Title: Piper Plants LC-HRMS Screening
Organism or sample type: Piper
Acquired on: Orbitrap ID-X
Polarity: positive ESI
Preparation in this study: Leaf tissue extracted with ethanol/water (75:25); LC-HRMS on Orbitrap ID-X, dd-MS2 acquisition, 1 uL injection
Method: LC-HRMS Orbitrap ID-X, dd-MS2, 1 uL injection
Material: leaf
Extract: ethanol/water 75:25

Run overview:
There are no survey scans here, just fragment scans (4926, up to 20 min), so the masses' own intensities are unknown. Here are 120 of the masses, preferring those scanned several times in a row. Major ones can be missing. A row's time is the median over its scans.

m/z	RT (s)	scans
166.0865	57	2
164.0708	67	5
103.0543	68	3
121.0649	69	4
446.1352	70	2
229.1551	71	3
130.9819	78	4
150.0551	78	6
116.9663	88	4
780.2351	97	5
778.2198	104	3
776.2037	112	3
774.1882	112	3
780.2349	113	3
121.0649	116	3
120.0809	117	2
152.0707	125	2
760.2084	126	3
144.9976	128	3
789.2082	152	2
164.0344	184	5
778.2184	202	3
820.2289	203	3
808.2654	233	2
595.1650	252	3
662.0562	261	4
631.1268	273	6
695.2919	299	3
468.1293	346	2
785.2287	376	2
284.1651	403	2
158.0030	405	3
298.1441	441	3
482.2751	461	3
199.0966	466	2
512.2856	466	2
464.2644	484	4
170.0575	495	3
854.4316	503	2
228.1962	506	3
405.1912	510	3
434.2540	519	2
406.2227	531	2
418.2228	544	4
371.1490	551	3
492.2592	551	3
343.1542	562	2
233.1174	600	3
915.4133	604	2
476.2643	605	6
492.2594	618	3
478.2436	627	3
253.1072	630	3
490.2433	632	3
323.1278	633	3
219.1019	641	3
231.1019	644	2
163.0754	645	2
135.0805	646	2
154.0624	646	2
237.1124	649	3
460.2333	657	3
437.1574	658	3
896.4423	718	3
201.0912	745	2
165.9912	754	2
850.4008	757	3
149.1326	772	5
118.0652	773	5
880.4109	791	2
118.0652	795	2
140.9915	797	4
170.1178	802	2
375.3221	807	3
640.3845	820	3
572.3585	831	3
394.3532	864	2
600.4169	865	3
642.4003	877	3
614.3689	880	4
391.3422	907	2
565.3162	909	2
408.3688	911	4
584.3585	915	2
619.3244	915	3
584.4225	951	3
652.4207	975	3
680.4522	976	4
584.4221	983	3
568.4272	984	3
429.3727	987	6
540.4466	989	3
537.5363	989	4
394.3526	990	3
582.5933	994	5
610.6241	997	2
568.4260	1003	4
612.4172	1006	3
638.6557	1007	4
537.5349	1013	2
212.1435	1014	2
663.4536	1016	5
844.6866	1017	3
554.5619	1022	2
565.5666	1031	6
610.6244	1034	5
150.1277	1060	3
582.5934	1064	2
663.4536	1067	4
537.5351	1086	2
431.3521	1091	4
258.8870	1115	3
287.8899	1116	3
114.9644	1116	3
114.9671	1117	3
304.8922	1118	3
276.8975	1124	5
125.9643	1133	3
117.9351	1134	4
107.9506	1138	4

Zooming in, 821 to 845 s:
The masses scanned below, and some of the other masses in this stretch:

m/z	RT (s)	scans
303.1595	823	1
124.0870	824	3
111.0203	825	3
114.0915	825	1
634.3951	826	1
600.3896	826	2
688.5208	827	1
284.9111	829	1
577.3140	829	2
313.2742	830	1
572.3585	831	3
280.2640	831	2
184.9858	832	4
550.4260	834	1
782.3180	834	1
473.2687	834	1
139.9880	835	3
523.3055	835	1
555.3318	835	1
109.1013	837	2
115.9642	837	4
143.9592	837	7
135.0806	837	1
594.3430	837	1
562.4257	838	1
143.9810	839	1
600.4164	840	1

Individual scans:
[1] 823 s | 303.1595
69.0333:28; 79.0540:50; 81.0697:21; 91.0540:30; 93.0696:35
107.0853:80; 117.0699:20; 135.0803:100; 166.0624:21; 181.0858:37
Ion formula C18H23O4+; adduct and structure open.
Fragment ions: 181.0858: C10H13O3+; 166.0624: C9H10O3+•; 135.0803: C9H11O+; 117.0699: C9H9+; 107.0853: C8H11+; 93.0696: C7H9+; 91.0540: C7H7+; 81.0697: C6H9+; 79.0540: C6H7+; 69.0333: C4H5O+

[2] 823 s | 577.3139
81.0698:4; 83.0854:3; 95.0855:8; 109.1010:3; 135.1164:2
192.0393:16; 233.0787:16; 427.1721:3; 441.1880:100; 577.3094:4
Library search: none. Formula candidates: C33H46NaO7+ 0.49. By mass alone: 95.0855 C7H11+.

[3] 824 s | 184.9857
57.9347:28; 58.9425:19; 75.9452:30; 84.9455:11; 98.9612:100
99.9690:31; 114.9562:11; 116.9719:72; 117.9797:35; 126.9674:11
Likely inorganic or metal-containing ion.

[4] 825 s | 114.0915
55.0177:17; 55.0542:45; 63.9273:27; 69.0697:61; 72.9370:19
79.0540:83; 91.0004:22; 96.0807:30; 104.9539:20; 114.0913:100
Ion formula C6H12NO+; adduct and structure open.
Fragment ions: 114.0913: precursor; 96.0807: C6H10N+ (H2O lost); 79.0540: C6H7+ (H2O + NH3 lost); 69.0697: C5H9+ (CH3NO lost); 55.0542: C4H7+ (C2H5NO lost); 55.0177: C3H3O+ (C3H9N lost)

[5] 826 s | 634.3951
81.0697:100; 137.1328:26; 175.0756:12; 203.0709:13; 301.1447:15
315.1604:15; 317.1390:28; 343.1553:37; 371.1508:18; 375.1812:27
Tentative composition C35H56NO9+.
Fragment ions: 343.1553: C23H21NO2+•; 317.1390: C18H21O5+; 203.0709: C12H11O3+; 175.0756: C11H11O2+; 137.1328: C10H17+; 81.0697: C6H9+

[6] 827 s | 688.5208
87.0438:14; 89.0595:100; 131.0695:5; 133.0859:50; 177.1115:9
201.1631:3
Ion C34H74NO12+, likely [M+NH4]+ of C34H70O12; structure open. Class: Organooxygen compounds.
Ranked candidates for C34H70O12 [M+NH4]+: CCCCCCCCCCCCOCCOCCOCCOCCOCCOCCOCCOCCOCCOCCOCCO: 0.32; CCCCCCCCCCC(C)OCCOCCOCCOCCOCCOCCOCCOCCOCCOCCOCCO (in silico): 0.04; other: 0.64
Fragment ions: 177.1115: C8H17O4+; 133.0859: C6H13O3+; 131.0695: C6H11O3+; 89.0595: C4H9O2+; 87.0438: C4H7O2+

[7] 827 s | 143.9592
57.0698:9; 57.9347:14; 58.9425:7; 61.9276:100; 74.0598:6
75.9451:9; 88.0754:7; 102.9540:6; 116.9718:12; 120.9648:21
Likely inorganic or metal-containing ion.

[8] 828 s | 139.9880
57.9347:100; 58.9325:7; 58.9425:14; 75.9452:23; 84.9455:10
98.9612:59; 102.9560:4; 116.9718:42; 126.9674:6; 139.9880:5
Likely inorganic or metal-containing ion.

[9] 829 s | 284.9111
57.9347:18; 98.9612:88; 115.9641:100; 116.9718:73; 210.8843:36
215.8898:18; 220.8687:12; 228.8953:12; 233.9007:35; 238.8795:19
Likely inorganic or metal-containing ion.

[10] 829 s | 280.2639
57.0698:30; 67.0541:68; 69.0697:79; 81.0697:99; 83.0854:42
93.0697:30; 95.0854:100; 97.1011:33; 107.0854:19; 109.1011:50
Ion formula C18H34NO+; adduct and structure open. Class: Fatty Acyls.
Fragment ions: 109.1011: C8H13+; 107.0854: C8H11+; 97.1011: C7H13+; 95.0854: C7H11+; 93.0697: C7H9+; 83.0854: C6H11+; 81.0697: C6H9+; 69.0697: C5H9+; 67.0541: C5H7+; 57.0698: C4H9+

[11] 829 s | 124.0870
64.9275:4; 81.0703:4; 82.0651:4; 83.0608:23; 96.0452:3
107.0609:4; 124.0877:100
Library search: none. Formula candidates: C6H10N3+ 0.89. If C6H10N3+: fragment formulas: 107.0609 C6H7N2+, 83.0608 C4H7N2+, 82.0651 C5H8N+. Losses from the precursor: NH3 to 107.0609.

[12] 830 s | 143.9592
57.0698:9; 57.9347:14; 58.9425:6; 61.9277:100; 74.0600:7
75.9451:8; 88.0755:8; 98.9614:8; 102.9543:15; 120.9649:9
Likely inorganic or metal-containing ion.

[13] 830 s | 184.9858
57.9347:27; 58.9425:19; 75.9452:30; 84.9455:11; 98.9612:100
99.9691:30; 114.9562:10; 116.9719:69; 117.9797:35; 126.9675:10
Likely inorganic or metal-containing ion.

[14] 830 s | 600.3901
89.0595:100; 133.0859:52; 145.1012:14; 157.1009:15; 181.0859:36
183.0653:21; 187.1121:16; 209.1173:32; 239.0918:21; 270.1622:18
Tentative composition C35H54NO7+.
Fragment ions: 270.1622: C18H22O2+•; 239.0918: C12H15O5+; 209.1173: C12H17O3+; 187.1121: C13H15O+; 183.0653: C9H11O4+; 181.0859: C10H13O3+; 157.1009: C12H13+; 145.1012: C11H13+

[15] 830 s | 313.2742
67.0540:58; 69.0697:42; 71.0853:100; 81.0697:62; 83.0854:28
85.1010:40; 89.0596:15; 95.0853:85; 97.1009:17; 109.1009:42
Ion formula C19H37O3+; adduct and structure open. Class: Glycerolipids.
Fragment ions: 109.1009: C8H13+; 97.1009: C7H13+; 95.0853: C7H11+; 85.1010: C6H13+; 83.0854: C6H11+; 81.0697: C6H9+; 71.0853: C5H11+; 69.0697: C5H9+; 67.0540: C5H7+

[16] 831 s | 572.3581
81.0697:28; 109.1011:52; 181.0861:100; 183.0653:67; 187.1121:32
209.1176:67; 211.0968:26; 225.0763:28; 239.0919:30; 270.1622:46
Tentative composition C33H50NO7+. This scan alone may not settle the call.
Fragment ions: 270.1622: C18H22O2+•; 239.0919: C12H15O5+; 225.0763: C11H13O5+; 211.0968: C11H15O4+; 209.1176: C12H17O3+; 187.1121: C13H15O+; 183.0653: C9H11O4+; 181.0861: C10H13O3+; 109.1011: C8H13+; 81.0697: C6H9+

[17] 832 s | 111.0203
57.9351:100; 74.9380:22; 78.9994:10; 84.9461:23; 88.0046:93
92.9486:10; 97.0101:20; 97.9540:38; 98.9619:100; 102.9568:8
Likely inorganic or metal-containing ion.

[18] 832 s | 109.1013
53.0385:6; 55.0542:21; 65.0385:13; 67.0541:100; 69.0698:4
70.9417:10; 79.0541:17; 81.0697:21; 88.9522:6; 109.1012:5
Ion formula C8H13+; adduct and structure open. May be an in-source fragment.
Fragment ions: 109.1012: precursor; 81.0697: C6H9+ (C2H4 lost); 79.0541: C6H7+ (C2H6 lost); 69.0698: C5H9+ (C3H4 lost); 67.0541: C5H7+ (C3H6 lost); 65.0385: C5H5+ (C3H8 lost); 55.0542: C4H7+ (C4H6 lost); 53.0385: C4H5+ (C4H8 lost)

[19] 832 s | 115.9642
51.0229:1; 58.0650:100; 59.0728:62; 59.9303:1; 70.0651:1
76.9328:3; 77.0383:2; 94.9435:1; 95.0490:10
Likely nickel adduct ion: NiC2H4NO+. This scan alone may not settle the call.

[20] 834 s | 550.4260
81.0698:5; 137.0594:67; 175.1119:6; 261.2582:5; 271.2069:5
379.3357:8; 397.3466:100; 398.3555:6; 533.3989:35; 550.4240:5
Tentative composition C36H56NO3+.
Fragment ions: 550.4240: precursor; 533.3989: C36H53O3+ (NH3 lost); 397.3466: C28H45O+; 379.3357: C28H43+; 261.2582: C19H33+; 175.1119: C12H15O+; 137.0594: C8H9O2+; 81.0698: C6H9+

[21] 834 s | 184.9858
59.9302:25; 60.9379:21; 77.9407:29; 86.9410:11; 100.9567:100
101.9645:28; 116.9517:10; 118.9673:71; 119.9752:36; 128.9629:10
Likely inorganic or metal-containing ion.

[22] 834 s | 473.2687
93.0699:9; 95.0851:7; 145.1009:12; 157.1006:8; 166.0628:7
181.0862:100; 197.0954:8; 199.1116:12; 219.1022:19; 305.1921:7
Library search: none. Formula: undetermined. By mass alone: 157.1006 C12H13+, 145.1009 C11H13+, 95.0851 C7H11+, 93.0699 C7H9+.

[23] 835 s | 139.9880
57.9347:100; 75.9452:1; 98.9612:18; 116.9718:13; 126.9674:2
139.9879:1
Likely inorganic or metal-containing ion.

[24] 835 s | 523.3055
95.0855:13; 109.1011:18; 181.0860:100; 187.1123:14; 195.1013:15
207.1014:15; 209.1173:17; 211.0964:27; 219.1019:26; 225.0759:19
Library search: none. Formula candidates: C32H43O6+ 0.87. If C32H43O6+: assigned ions: 225.0759 C11H13O5+, 219.1019 C13H15O3+, 211.0964 C11H15O4+, 209.1173 C12H17O3+, 207.1014 C12H15O3+, 195.1013 C11H15O3+, 187.1123 C13H15O+, 181.0860 C10H13O3+, 109.1011 C8H13+, 95.0855 C7H11+.

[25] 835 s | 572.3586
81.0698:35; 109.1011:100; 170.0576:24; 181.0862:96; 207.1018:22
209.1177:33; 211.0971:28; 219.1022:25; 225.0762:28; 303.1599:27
Tentative composition C33H50NO7+.
Fragment ions: 225.0762: C11H13O5+; 219.1022: C13H15O3+; 211.0971: C11H15O4+; 209.1177: C12H17O3+; 207.1018: C12H15O3+; 181.0862: C10H13O3+; 170.0576: C8H10O4+•; 109.1011: C8H13+; 81.0698: C6H9+

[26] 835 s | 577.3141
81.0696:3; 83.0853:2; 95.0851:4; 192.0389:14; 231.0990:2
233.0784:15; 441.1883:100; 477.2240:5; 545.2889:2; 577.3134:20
Tentative composition C33H46NaO7+. This ion alone may not settle the call.
Fragment ions: 577.3134: precursor; 477.2240: C27H34NaO6+; 441.1883: C23H30NaO7+; 233.0784: C11H14NaO4+; 192.0389: C8H9NaO4+•

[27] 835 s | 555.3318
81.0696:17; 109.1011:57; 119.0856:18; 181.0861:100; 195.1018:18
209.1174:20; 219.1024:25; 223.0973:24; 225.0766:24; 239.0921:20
Tentative composition C33H47O7+.
Fragment ions: 239.0921: C12H15O5+; 223.0973: C12H15O4+; 219.1024: C13H15O3+; 209.1174: C12H17O3+; 195.1018: C11H15O3+; 181.0861: C10H13O3+; 119.0856: C9H11+; 109.1011: C8H13+; 81.0696: C6H9+

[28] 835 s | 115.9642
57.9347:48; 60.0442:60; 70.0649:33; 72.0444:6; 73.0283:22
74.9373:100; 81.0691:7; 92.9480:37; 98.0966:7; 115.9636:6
Likely nickel adduct ion: NiC2H4NO+.

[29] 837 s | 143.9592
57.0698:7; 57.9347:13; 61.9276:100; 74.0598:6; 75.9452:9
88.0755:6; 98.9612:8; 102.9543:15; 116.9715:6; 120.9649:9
Likely inorganic or metal-containing ion.

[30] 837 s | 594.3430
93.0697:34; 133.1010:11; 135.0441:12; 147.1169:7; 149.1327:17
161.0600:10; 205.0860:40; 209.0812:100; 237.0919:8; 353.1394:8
Tentative composition C33H49NNaO7+. This ion alone may not settle the call.
Fragment ions: 209.0812: C11H13O4+; 205.0860: C12H13O3+; 161.0600: C10H9O2+; 149.1327: C11H17+; 147.1169: C11H15+; 135.0441: C8H7O2+; 133.1010: C10H13+; 93.0697: C7H9+

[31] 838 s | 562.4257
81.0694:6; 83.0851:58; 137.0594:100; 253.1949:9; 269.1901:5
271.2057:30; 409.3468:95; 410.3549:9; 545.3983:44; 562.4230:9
Ion formula C37H56NO3+; adduct and structure open.
Fragment ions: 562.4230: precursor; 545.3983: C37H53O3+ (NH3 lost); 409.3468: C29H45O+; 271.2057: C19H27O+; 269.1901: C19H25O+; 253.1949: C19H25+; 137.0594: C8H9O2+; 83.0851: C6H11+; 81.0694: C6H9+

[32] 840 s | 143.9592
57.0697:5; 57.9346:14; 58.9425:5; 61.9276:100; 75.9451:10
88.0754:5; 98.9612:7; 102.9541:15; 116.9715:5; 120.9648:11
Likely inorganic or metal-containing ion.

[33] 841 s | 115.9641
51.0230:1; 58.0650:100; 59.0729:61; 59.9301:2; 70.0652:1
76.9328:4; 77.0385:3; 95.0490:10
Likely nickel adduct ion: NiC2H4NO+. This scan alone may not settle the call.

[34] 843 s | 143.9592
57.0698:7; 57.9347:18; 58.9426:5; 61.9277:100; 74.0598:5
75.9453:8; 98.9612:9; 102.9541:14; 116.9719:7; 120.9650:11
Likely inorganic or metal-containing ion.

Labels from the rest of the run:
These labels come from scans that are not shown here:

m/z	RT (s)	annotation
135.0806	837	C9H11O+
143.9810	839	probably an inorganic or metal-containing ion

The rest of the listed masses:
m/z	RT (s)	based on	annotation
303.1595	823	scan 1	C18H23O4+
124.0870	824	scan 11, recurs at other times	not assigned (perhaps background, or a peak's tail)
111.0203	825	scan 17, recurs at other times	probably an inorganic or metal-containing ion (perhaps background, or a peak's tail)
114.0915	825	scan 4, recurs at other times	C6H12NO+ (perhaps background, or a peak's tail)
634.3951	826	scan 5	tentatively C35H56NO9+
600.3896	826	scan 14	tentatively C35H54NO7+
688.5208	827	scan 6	probably C34H70O12 [M+NH4]+
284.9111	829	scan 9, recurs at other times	probably an inorganic or metal-containing ion (perhaps background, or a peak's tail)
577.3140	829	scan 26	tentatively C33H46NaO7+
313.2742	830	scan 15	C19H37O3+
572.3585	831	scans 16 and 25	tentatively C33H50NO7+
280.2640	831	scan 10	C18H34NO+
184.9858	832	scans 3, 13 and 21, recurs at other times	probably an inorganic or metal-containing ion (perhaps background, or a peak's tail)
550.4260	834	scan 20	tentatively C36H56NO3+
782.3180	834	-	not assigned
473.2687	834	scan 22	not assigned
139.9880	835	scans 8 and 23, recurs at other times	probably an inorganic or metal-containing ion (perhaps background, or a peak's tail)
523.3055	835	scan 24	not assigned
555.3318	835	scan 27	tentatively C33H47O7+
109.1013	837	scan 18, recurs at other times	C8H13+ (perhaps background, or a peak's tail)
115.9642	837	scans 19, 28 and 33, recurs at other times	probably a nickel adduct ion (perhaps background, or a peak's tail)
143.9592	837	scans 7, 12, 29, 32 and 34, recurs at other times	probably an inorganic or metal-containing ion (perhaps background, or a peak's tail)
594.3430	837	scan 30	tentatively C33H49NNaO7+
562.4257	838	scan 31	C37H56NO3+
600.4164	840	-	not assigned